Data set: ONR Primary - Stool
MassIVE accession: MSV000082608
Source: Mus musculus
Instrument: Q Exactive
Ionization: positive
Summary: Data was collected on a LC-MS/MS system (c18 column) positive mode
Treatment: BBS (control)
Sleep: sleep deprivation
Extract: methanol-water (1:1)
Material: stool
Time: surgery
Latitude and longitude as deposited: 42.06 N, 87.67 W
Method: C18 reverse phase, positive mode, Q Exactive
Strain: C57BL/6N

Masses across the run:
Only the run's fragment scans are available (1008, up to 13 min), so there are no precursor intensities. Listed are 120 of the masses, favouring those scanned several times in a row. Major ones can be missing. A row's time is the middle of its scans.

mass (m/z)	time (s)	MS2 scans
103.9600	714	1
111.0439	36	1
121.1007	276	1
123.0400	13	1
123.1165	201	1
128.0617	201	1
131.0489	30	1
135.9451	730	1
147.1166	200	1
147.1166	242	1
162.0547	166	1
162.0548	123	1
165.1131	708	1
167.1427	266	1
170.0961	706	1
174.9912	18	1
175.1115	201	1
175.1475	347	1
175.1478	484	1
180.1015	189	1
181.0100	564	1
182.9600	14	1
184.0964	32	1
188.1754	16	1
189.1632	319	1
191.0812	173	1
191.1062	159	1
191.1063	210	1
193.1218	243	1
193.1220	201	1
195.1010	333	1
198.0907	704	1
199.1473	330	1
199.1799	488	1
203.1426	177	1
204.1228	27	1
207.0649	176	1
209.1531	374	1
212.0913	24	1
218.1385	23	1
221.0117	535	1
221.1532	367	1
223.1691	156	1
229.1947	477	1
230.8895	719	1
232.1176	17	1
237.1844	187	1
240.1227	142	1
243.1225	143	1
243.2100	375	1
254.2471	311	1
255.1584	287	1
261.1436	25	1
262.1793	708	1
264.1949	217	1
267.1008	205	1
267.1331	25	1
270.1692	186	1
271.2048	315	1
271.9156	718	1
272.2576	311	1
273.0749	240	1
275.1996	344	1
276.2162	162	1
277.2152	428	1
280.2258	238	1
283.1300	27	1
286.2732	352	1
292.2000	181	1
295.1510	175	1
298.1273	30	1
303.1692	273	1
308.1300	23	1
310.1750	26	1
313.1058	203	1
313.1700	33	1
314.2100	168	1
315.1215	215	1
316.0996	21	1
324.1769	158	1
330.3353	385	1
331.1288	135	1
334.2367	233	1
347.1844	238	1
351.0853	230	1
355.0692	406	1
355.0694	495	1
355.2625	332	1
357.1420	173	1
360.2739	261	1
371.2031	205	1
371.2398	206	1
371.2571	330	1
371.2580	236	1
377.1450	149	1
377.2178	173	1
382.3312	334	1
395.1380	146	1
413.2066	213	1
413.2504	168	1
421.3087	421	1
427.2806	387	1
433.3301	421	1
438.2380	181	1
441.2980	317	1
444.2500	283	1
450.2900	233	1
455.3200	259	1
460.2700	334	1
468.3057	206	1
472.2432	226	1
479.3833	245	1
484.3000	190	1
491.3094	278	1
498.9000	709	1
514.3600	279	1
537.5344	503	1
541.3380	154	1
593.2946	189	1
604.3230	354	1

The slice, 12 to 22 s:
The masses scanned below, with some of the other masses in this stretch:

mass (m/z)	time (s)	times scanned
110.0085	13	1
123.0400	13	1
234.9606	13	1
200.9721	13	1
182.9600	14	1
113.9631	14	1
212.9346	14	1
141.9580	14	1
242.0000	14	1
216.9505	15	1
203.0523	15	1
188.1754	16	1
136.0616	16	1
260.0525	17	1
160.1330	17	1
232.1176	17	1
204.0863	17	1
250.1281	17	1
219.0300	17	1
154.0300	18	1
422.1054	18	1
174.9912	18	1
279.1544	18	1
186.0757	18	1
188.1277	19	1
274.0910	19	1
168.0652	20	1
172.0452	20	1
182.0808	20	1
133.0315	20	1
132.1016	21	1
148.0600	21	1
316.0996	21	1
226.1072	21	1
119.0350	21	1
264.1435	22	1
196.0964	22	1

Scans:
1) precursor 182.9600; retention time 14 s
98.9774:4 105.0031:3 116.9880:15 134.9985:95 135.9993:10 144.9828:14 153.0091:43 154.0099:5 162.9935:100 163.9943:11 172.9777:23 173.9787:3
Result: Probably not a sample metabolite as such: calcium adduct ion, CaC6H2NO2Na+. (p = 0.59)

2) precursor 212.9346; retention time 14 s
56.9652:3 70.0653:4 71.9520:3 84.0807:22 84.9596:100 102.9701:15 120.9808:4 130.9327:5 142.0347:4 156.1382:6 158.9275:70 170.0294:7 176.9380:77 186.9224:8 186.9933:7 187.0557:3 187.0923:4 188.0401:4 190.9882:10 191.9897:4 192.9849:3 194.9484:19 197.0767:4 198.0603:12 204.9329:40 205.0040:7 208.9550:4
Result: Likely inorganic or metal-containing ion. (p = 0.80)

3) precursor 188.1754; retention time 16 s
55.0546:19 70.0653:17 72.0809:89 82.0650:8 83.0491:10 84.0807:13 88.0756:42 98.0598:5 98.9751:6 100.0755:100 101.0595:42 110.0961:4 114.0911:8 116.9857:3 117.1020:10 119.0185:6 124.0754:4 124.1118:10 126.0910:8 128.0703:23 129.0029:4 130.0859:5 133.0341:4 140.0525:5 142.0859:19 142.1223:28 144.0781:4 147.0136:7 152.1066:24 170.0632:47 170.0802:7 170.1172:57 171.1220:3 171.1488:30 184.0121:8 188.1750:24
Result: [M+H]+ of C9H21N3O, probably N1-Acetylspermidine, CC(=O)NCCCNCCCCN. (p = 0.75). Class: Carboximidic acids and derivatives.
Structure candidates for C9H21N3O [M+H]+, most likely first: 0.75 N1-Acetylspermidine, CC(=O)NCCCNCCCCN | 0.25 something else
Annotated peaks: m/z 55.0546 C4H7+ | m/z 70.0653 C4H8N+ | m/z 72.0809 C4H10N+ (*CCCCN) | m/z 82.0650 C5H8N+ | m/z 83.0491 C5H7O+ | m/z 84.0807 C5H10N+ | m/z 88.0756 C4H10NO+ (*CCNC(C)=O) | m/z 98.0598 C5H8NO+ | m/z 100.0755 C5H10NO+ (*CCCNC(C)=O) | m/z 114.0911 C6H12NO+ (C3H10N2 lost) | m/z 117.1020 C5H13N2O+ (*NCCCNC(C)=O) | m/z 124.1118 C8H14N+ | m/z 142.1223 C8H16NO+ (CH6N2 lost) | m/z 171.1488 C9H19N2O+ (NH3 lost) | m/z 188.1750 C9H22N3O+ (precursor)

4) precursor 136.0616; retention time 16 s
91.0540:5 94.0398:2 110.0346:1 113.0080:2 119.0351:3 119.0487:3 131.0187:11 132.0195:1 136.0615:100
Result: The ion is C5H6N5+.

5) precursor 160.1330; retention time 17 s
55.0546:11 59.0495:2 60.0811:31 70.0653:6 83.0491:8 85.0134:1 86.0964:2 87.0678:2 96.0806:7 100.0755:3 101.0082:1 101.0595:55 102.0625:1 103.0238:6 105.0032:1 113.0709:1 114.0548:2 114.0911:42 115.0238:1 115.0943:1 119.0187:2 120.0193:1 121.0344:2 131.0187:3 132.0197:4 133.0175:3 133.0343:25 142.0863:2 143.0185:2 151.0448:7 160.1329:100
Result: The ion is C8H18NO2+. (p = 1.00).
Annotated peaks: m/z 55.0546 C4H7+ | m/z 60.0811 C3H10N+ | m/z 70.0653 C4H8N+ (C4H10O2 lost) | m/z 83.0491 C5H7O+ | m/z 96.0806 C6H10N+ | m/z 100.0755 C5H10NO+ (C3H8O lost) | m/z 101.0595 C5H9O2+ (C3H9N lost) | m/z 114.0911 C6H12NO+ (C2H6O lost) | m/z 160.1329 C8H18NO2+ (precursor)

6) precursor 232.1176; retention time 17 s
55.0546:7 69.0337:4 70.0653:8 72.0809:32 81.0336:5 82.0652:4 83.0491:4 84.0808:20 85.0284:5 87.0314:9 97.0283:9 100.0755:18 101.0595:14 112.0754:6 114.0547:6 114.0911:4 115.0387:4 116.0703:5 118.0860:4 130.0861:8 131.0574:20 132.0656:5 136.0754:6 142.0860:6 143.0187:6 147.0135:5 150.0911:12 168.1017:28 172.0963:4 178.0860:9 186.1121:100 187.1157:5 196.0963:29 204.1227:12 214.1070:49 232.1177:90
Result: The ion is C10H18NO5+. (p = 0.99).
Annotated peaks: m/z 55.0546 C4H7+ | m/z 70.0653 C4H8N+ | m/z 72.0809 C4H10N+ | m/z 81.0336 C5H5O+ | m/z 82.0652 C5H8N+ | m/z 84.0808 C5H10N+ | m/z 85.0284 C4H5O2+ | m/z 97.0283 C5H5O2+ | m/z 100.0755 C5H10NO+ | m/z 101.0595 C5H9O2+ | m/z 112.0754 C6H10NO+ | m/z 114.0547 C5H8NO2+ | m/z 114.0911 C6H12NO+ | m/z 115.0387 C5H7O3+ | m/z 116.0703 C5H10NO2+ | m/z 118.0860 C5H12NO2+ | m/z 130.0861 C6H12NO2+ | m/z 132.0656 C5H10NO3+ | m/z 136.0754 C8H10NO+ | m/z 142.0860 C7H12NO2+ (C3H6O3 lost) | m/z 150.0911 C9H12NO+ | m/z 168.1017 C9H14NO2+ (CH2O2 + H2O lost) | m/z 172.0963 C8H14NO3+ (C2H4O2 lost) | m/z 178.0860 C10H12NO2+ (3 H2O lost) | m/z 186.1121 C9H16NO3+ (CH2O2 lost) | m/z 196.0963 C10H14NO3+ (2 H2O lost) | m/z 204.1227 C9H18NO4+ (CO lost) | m/z 214.1070 C10H16NO4+ (H2O lost) | m/z 232.1177 C10H18NO5+ (precursor)

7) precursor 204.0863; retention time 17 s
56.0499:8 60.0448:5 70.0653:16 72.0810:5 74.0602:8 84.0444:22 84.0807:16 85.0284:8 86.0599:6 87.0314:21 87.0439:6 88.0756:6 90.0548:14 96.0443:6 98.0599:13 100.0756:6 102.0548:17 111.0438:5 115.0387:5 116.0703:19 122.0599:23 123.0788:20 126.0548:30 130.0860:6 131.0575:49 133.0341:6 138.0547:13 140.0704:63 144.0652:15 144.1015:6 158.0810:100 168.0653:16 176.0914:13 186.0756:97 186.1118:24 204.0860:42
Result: The ion is C8H14NO5+. (p = 1.00).
Annotated peaks: m/z 56.0499 C3H6N+ | m/z 60.0448 C2H6NO+ | m/z 70.0653 C4H8N+ | m/z 72.0810 C4H10N+ | m/z 74.0602 C3H8NO+ | m/z 84.0444 C4H6NO+ | m/z 84.0807 C5H10N+ | m/z 85.0284 C4H5O2+ | m/z 86.0599 C4H8NO+ | m/z 87.0439 C4H7O2+ | m/z 88.0756 C4H10NO+ | m/z 90.0548 C3H8NO2+ | m/z 96.0443 C5H6NO+ | m/z 98.0599 C5H8NO+ | m/z 100.0756 C5H10NO+ | m/z 102.0548 C4H8NO2+ | m/z 111.0438 C6H7O2+ (C2H7NO3 lost) | m/z 115.0387 C5H7O3+ (C3H7NO2 lost) | m/z 116.0703 C5H10NO2+ (C3H4O3 lost) | m/z 122.0599 C7H8NO+ | m/z 126.0548 C6H8NO2+ (C2H6O3 lost) | m/z 130.0860 C6H12NO2+ (C2H2O3 lost) | m/z 138.0547 C7H8NO2+ | m/z 140.0704 C7H10NO2+ (CH2O2 + H2O lost) | m/z 144.0652 C6H10NO3+ (C2H4O2 lost) | m/z 158.0810 C7H12NO3+ (CH2O2 lost) | m/z 168.0653 C8H10NO3+ (2 H2O lost) | m/z 176.0914 C7H14NO4+ (CO lost) | m/z 186.0756 C8H12NO4+ (H2O lost) | m/z 204.0860 C8H14NO5+ (precursor)

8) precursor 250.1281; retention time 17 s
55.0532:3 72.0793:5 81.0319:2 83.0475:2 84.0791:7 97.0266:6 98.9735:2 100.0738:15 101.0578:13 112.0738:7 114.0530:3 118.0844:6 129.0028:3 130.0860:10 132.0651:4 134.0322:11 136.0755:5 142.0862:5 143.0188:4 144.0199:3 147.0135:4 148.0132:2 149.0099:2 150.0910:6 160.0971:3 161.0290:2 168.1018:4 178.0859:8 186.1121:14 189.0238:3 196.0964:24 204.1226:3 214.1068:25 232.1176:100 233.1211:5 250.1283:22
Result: C10H20NO6+; most likely C10H19NO6 as [M+H]+. No structure assigned. (p = 0.92).
Structure candidates for C10H19NO6 [M+H]+, most likely first: 0.12 CC(C)C(NCC1(O)OCC(O)C1O)C(=O)O (in silico) | 0.08 CC(C)C(NCC(=O)C(O)C(O)CO)C(=O)O | 0.80 something else
Annotated peaks: m/z 130.0860 C6H12NO2+ | m/z 136.0755 C8H10NO+ | m/z 142.0862 C7H12NO2+ | m/z 150.0910 C9H12NO+ | m/z 168.1018 C9H14NO2+ | m/z 178.0859 C10H12NO2+ | m/z 186.1121 C9H16NO3+ (CH2O2 + H2O lost) | m/z 196.0964 C10H14NO3+ (3 H2O lost) | m/z 214.1068 C10H16NO4+ (2 H2O lost) | m/z 232.1176 C10H18NO5+ (H2O lost) | m/z 250.1283 C10H20NO6+ (precursor)

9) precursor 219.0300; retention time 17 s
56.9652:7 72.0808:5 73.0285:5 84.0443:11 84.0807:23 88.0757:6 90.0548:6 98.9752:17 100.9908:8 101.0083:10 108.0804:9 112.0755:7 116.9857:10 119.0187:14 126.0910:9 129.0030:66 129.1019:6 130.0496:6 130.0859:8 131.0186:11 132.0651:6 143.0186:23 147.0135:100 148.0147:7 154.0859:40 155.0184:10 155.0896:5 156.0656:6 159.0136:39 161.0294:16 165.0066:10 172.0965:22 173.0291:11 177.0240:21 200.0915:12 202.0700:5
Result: By mass alone: 156.0656 C7H10NO3+.

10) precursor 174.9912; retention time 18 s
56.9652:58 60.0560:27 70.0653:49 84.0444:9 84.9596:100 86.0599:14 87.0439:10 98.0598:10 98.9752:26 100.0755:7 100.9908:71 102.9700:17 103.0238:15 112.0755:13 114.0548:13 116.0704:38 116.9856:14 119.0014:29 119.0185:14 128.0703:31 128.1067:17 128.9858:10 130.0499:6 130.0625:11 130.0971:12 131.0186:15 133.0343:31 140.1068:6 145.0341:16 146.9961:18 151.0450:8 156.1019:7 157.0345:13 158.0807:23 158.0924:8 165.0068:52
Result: Probably not a sample metabolite as such: calcium adduct ion, CaC4H7O5+. (p = 0.59)

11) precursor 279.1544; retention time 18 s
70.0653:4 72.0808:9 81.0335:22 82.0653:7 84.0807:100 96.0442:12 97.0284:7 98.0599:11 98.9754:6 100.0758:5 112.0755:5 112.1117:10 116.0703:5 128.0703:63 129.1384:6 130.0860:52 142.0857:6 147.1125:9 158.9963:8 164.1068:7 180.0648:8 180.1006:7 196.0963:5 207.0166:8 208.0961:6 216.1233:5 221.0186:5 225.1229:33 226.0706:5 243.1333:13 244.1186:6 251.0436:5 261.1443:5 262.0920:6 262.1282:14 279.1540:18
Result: C11H23N2O6+; most likely C11H22N2O6 as [M+H]+. No structure assigned. (p = 0.96). Class: Carboxylic acids and derivatives.
Structure candidates for C11H22N2O6 [M+H]+, most likely first: 0.40 NC(CCCCNCC(=O)C(O)C(O)CO)C(=O)O | 0.23 NC(CCCCNCC1(O)OCC(O)C1O)C(=O)O | 0.37 something else
Annotated peaks: m/z 70.0653 C4H8N+ | m/z 72.0808 C4H10N+ | m/z 81.0335 C5H5O+ | m/z 82.0653 C5H8N+ | m/z 84.0807 C5H10N+ | m/z 96.0442 C5H6NO+ | m/z 97.0284 C5H5O2+ | m/z 98.0599 C5H8NO+ | m/z 100.0758 C5H10NO+ | m/z 112.0755 C6H10NO+ | m/z 112.1117 C7H14N+ | m/z 116.0703 C5H10NO2+ | m/z 128.0703 C6H10NO2+ | m/z 129.1384 C7H17N2+ | m/z 130.0860 C6H12NO2+ | m/z 142.0857 C7H12NO2+ | m/z 147.1125 C6H15N2O2+ | m/z 164.1068 C10H14NO+ | m/z 180.0648 C9H10NO3+ | m/z 180.1006 C10H14NO2+ | m/z 196.0963 C10H14NO3+ | m/z 208.0961 C11H14NO3+ | m/z 216.1233 C10H18NO4+ (CH5NO2 lost) | m/z 225.1229 C11H17N2O3+ (3 H2O lost) | m/z 243.1333 C11H19N2O4+ (2 H2O lost) | m/z 244.1186 C11H18NO5+ (H2O + NH3 lost) | m/z 261.1443 C11H21N2O5+ (H2O lost) | m/z 262.1282 C11H20NO6+ (NH3 lost) | m/z 279.1540 C11H23N2O6+ (precursor)

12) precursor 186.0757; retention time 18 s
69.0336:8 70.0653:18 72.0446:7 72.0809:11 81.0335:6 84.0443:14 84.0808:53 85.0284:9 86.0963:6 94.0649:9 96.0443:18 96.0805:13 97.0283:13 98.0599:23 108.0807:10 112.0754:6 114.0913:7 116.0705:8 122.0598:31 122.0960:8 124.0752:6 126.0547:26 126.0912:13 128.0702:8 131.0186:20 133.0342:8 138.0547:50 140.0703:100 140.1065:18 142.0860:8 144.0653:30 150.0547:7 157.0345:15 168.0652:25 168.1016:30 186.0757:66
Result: The ion is C8H12NO4+. (p = 1.00).
Annotated peaks: m/z 69.0336 C4H5O+ | m/z 70.0653 C4H8N+ | m/z 72.0446 C3H6NO+ | m/z 72.0809 C4H10N+ | m/z 81.0335 C5H5O+ | m/z 84.0443 C4H6NO+ | m/z 84.0808 C5H10N+ | m/z 85.0284 C4H5O2+ | m/z 86.0963 C5H12N+ (C3O4 lost) | m/z 94.0649 C6H8N+ (C2H4O4 lost) | m/z 96.0443 C5H6NO+ (C3H6O3 lost) | m/z 96.0805 C6H10N+ (C2H2O4 lost) | m/z 97.0283 C5H5O2+ (C3H7NO2 lost) | m/z 98.0599 C5H8NO+ (C3H4O3 lost) | m/z 108.0807 C7H10N+ (CH2O4 lost) | m/z 112.0754 C6H10NO+ (C2H2O3 lost) | m/z 114.0913 C6H12NO+ (C2O3 lost) | m/z 116.0705 C5H10NO2+ (C3H2O2 lost) | m/z 122.0598 C7H8NO+ (CH2O2 + H2O lost) | m/z 124.0752 C7H10NO+ (CH2O3 lost) | m/z 126.0547 C6H8NO2+ (C2H4O2 lost) | m/z 128.0702 C6H10NO2+ (C2H2O2 lost) | m/z 138.0547 C7H8NO2+ (CH4O2 lost) | m/z 140.0703 C7H10NO2+ (CH2O2 lost) | m/z 142.0860 C7H12NO2+ (CO2 lost) | m/z 144.0653 C6H10NO3+ (C2H2O lost) | m/z 150.0547 C8H8NO2+ (2 H2O lost) | m/z 168.0652 C8H10NO3+ (H2O lost) | m/z 186.0757 C8H12NO4+ (precursor)

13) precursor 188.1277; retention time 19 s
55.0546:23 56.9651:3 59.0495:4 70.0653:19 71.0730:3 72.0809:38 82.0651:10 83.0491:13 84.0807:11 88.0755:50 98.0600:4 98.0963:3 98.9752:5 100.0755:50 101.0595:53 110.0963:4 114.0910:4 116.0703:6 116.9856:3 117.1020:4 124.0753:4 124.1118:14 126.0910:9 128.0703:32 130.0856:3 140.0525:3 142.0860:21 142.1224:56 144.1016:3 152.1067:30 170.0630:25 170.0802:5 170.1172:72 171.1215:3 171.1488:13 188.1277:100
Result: C9H18NO3+; most likely C9H17NO3 as [M+H]+. No structure assigned. (p = 0.84).
Annotated peaks: m/z 55.0546 C4H7+ | m/z 59.0495 C3H7O+ | m/z 70.0653 C4H8N+ | m/z 72.0809 C4H10N+ | m/z 82.0651 C5H8N+ | m/z 83.0491 C5H7O+ | m/z 84.0807 C5H10N+ | m/z 88.0755 C4H10NO+ | m/z 98.0600 C5H8NO+ (C4H10O2 lost) | m/z 100.0755 C5H10NO+ (C4H8O2 lost) | m/z 101.0595 C5H9O2+ (C4H9NO lost) | m/z 110.0963 C7H12N+ (C2H6O3 lost) | m/z 114.0910 C6H12NO+ (C3H6O2 lost) | m/z 116.0703 C5H10NO2+ (C4H8O lost) | m/z 124.0753 C7H10NO+ | m/z 124.1118 C8H14N+ (CH2O2 + H2O lost) | m/z 126.0910 C7H12NO+ (C2H6O2 lost) | m/z 128.0703 C6H10NO2+ (C3H8O lost) | m/z 130.0856 C6H12NO2+ (C3H6O lost) | m/z 142.0860 C7H12NO2+ (C2H6O lost) | m/z 142.1224 C8H16NO+ (CH2O2 lost) | m/z 144.1016 C7H14NO2+ (C2H4O lost) | m/z 152.1067 C9H14NO+ (2 H2O lost) | m/z 170.1172 C9H16NO2+ (H2O lost) | m/z 188.1277 C9H18NO3+ (precursor)

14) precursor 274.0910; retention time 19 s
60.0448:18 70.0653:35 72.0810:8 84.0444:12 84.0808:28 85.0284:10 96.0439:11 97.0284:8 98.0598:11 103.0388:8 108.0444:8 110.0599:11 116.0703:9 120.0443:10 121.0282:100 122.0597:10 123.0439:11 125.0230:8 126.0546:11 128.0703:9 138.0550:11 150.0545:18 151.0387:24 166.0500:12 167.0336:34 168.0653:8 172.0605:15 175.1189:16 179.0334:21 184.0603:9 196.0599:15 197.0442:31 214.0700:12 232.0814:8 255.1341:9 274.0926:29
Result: The ion is C11H16NO7+. (p = 0.99).
Annotated peaks: m/z 60.0448 C2H6NO+ | m/z 70.0653 C4H8N+ | m/z 72.0810 C4H10N+ | m/z 84.0444 C4H6NO+ | m/z 84.0808 C5H10N+ | m/z 85.0284 C4H5O2+ | m/z 96.0439 C5H6NO+ | m/z 97.0284 C5H5O2+ | m/z 98.0598 C5H8NO+ | m/z 103.0388 C4H7O3+ | m/z 108.0444 C6H6NO+ | m/z 110.0599 C6H8NO+ | m/z 116.0703 C5H10NO2+ | m/z 120.0443 C7H6NO+ | m/z 121.0282 C7H5O2+ | m/z 122.0597 C7H8NO+ | m/z 123.0439 C7H7O2+ | m/z 125.0230 C6H5O3+ | m/z 126.0546 C6H8NO2+ | m/z 128.0703 C6H10NO2+ | m/z 138.0550 C7H8NO2+ | m/z 150.0545 C8H8NO2+ | m/z 151.0387 C8H7O3+ | m/z 166.0500 C8H8NO3+ | m/z 167.0336 C8H7O4+ | m/z 168.0653 C8H10NO3+ | m/z 172.0605 C7H10NO4+ | m/z 179.0334 C9H7O4+ | m/z 184.0603 C8H10NO4+ (C3H6O3 lost) | m/z 196.0599 C9H10NO4+ (C2H6O3 lost) | m/z 197.0442 C9H9O5+ (C2H7NO2 lost) | m/z 214.0700 C9H12NO5+ (C2H4O2 lost) | m/z 232.0814 C9H14NO6+ (C2H2O lost) | m/z 274.0926 C11H16NO7+ (precursor)

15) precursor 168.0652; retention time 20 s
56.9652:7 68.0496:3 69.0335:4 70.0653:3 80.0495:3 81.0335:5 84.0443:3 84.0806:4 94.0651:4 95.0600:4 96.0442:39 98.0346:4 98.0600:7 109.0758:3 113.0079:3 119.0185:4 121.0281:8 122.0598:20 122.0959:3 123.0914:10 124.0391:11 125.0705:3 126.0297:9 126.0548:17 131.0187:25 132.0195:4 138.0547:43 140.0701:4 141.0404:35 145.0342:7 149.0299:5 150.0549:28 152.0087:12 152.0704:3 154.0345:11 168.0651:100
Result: The ion is C8H10NO3+. (p = 1.00).
Annotated peaks: m/z 68.0496 C4H6N+ | m/z 69.0335 C4H5O+ (C4H5NO2 lost) | m/z 70.0653 C4H8N+ (C4H2O3 lost) | m/z 80.0495 C5H6N+ (C3H4O3 lost) | m/z 81.0335 C5H5O+ (C3H5NO2 lost) | m/z 84.0443 C4H6NO+ (C4H4O2 lost) | m/z 84.0806 C5H10N+ (C3O3 lost) | m/z 94.0651 C6H8N+ (C2H2O3 lost) | m/z 96.0442 C5H6NO+ (C3H4O2 lost) | m/z 98.0600 C5H8NO+ (C3H2O2 lost) | m/z 121.0281 C7H5O2+ (CH5NO lost) | m/z 122.0598 C7H8NO+ (CH2O2 lost) | m/z 124.0391 C6H6NO2+ (C2H4O lost) | m/z 126.0548 C6H8NO2+ (C2H2O lost) | m/z 138.0547 C7H8NO2+ (CH2O lost) | m/z 140.0701 C7H10NO2+ (CO lost) | m/z 150.0549 C8H8NO2+ (H2O lost) | m/z 168.0651 C8H10NO3+ (precursor)

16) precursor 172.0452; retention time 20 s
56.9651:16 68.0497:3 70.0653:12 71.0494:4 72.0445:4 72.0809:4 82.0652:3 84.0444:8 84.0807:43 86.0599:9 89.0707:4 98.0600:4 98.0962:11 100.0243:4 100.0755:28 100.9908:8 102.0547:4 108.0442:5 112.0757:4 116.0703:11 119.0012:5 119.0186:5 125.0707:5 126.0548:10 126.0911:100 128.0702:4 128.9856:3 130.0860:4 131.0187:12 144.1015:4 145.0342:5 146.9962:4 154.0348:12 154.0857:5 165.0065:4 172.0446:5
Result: Losses from the precursor: H2O to 154.0348.

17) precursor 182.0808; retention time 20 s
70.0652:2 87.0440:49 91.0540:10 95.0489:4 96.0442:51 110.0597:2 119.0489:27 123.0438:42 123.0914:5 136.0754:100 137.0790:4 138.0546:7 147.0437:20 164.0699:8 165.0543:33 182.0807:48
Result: C9H11NO3, [M+H]+: Tyrosine or an isomer (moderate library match). NC(Cc1ccc(O)cc1)C(=O)O.
Annotated peaks: m/z 91.0540 C7H7+ (C2H5NO3 lost) | m/z 95.0489 C6H7O+ (C3H5NO2 lost) | m/z 119.0489 C8H7O+ (CH5NO2 lost) | m/z 123.0438 C7H7O2+ (C2H5NO lost) | m/z 136.0754 C8H10NO+ (CH2O2 lost) | m/z 147.0437 C9H7O2+ (H2O + NH3 lost) | m/z 165.0543 C9H9O3+ (NH3 lost) | m/z 182.0807 C9H12NO3+ (precursor)

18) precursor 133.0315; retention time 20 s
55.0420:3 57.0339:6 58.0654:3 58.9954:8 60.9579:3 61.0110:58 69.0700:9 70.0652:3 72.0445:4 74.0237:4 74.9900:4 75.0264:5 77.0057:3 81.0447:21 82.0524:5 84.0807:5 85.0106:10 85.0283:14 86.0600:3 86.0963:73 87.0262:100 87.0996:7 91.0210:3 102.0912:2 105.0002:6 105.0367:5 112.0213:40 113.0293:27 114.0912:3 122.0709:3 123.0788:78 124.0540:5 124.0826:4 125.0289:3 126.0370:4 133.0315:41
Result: Losses from the precursor: CH2O2 to 87.0262, CH4S to 85.0283. By mass alone: 85.0283 C4H5O2+, 69.0700 C5H9+, 57.0339 C3H5O+.

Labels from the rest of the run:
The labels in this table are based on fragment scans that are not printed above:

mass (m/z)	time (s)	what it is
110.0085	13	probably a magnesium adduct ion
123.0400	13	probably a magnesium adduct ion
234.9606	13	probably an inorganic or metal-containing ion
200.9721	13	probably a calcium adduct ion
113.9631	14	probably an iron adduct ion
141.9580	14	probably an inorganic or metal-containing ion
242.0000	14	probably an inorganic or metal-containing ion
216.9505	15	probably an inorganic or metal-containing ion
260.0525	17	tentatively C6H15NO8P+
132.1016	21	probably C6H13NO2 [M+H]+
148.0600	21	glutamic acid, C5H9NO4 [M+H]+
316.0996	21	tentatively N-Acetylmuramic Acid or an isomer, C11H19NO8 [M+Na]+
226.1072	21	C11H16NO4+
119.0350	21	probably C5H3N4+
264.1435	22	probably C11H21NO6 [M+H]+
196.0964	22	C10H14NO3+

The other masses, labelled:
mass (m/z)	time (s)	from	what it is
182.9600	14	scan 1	probably a calcium adduct ion
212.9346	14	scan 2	probably an inorganic or metal-containing ion
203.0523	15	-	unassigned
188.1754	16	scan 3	likely N1-Acetylspermidine, C9H21N3O [M+H]+
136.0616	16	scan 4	probably C5H6N5+
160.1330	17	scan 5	C8H18NO2+
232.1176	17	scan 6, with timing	probably [M+H-H2O]+ of the molecule that gives 250.1281 (C10H19NO6)
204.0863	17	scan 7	C8H14NO5+
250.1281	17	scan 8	probably C10H19NO6 [M+H]+
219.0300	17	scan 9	unassigned
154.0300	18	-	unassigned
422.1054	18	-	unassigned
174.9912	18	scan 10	probably a calcium adduct ion
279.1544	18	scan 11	probably C11H22N2O6 [M+H]+
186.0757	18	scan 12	C8H12NO4+
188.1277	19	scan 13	probably C9H17NO3 [M+H]+
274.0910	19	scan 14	C11H16NO7+
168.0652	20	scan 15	C8H10NO3+
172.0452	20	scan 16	unassigned
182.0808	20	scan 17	tentatively Tyrosine or an isomer, C9H11NO3 [M+H]+
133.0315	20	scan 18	unassigned

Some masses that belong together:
- At 17 s, 2 masses probably come from one molecule, C10H19NO6: 250.1281 [M+H]+ and 232.1176 [M+H-H2O]+.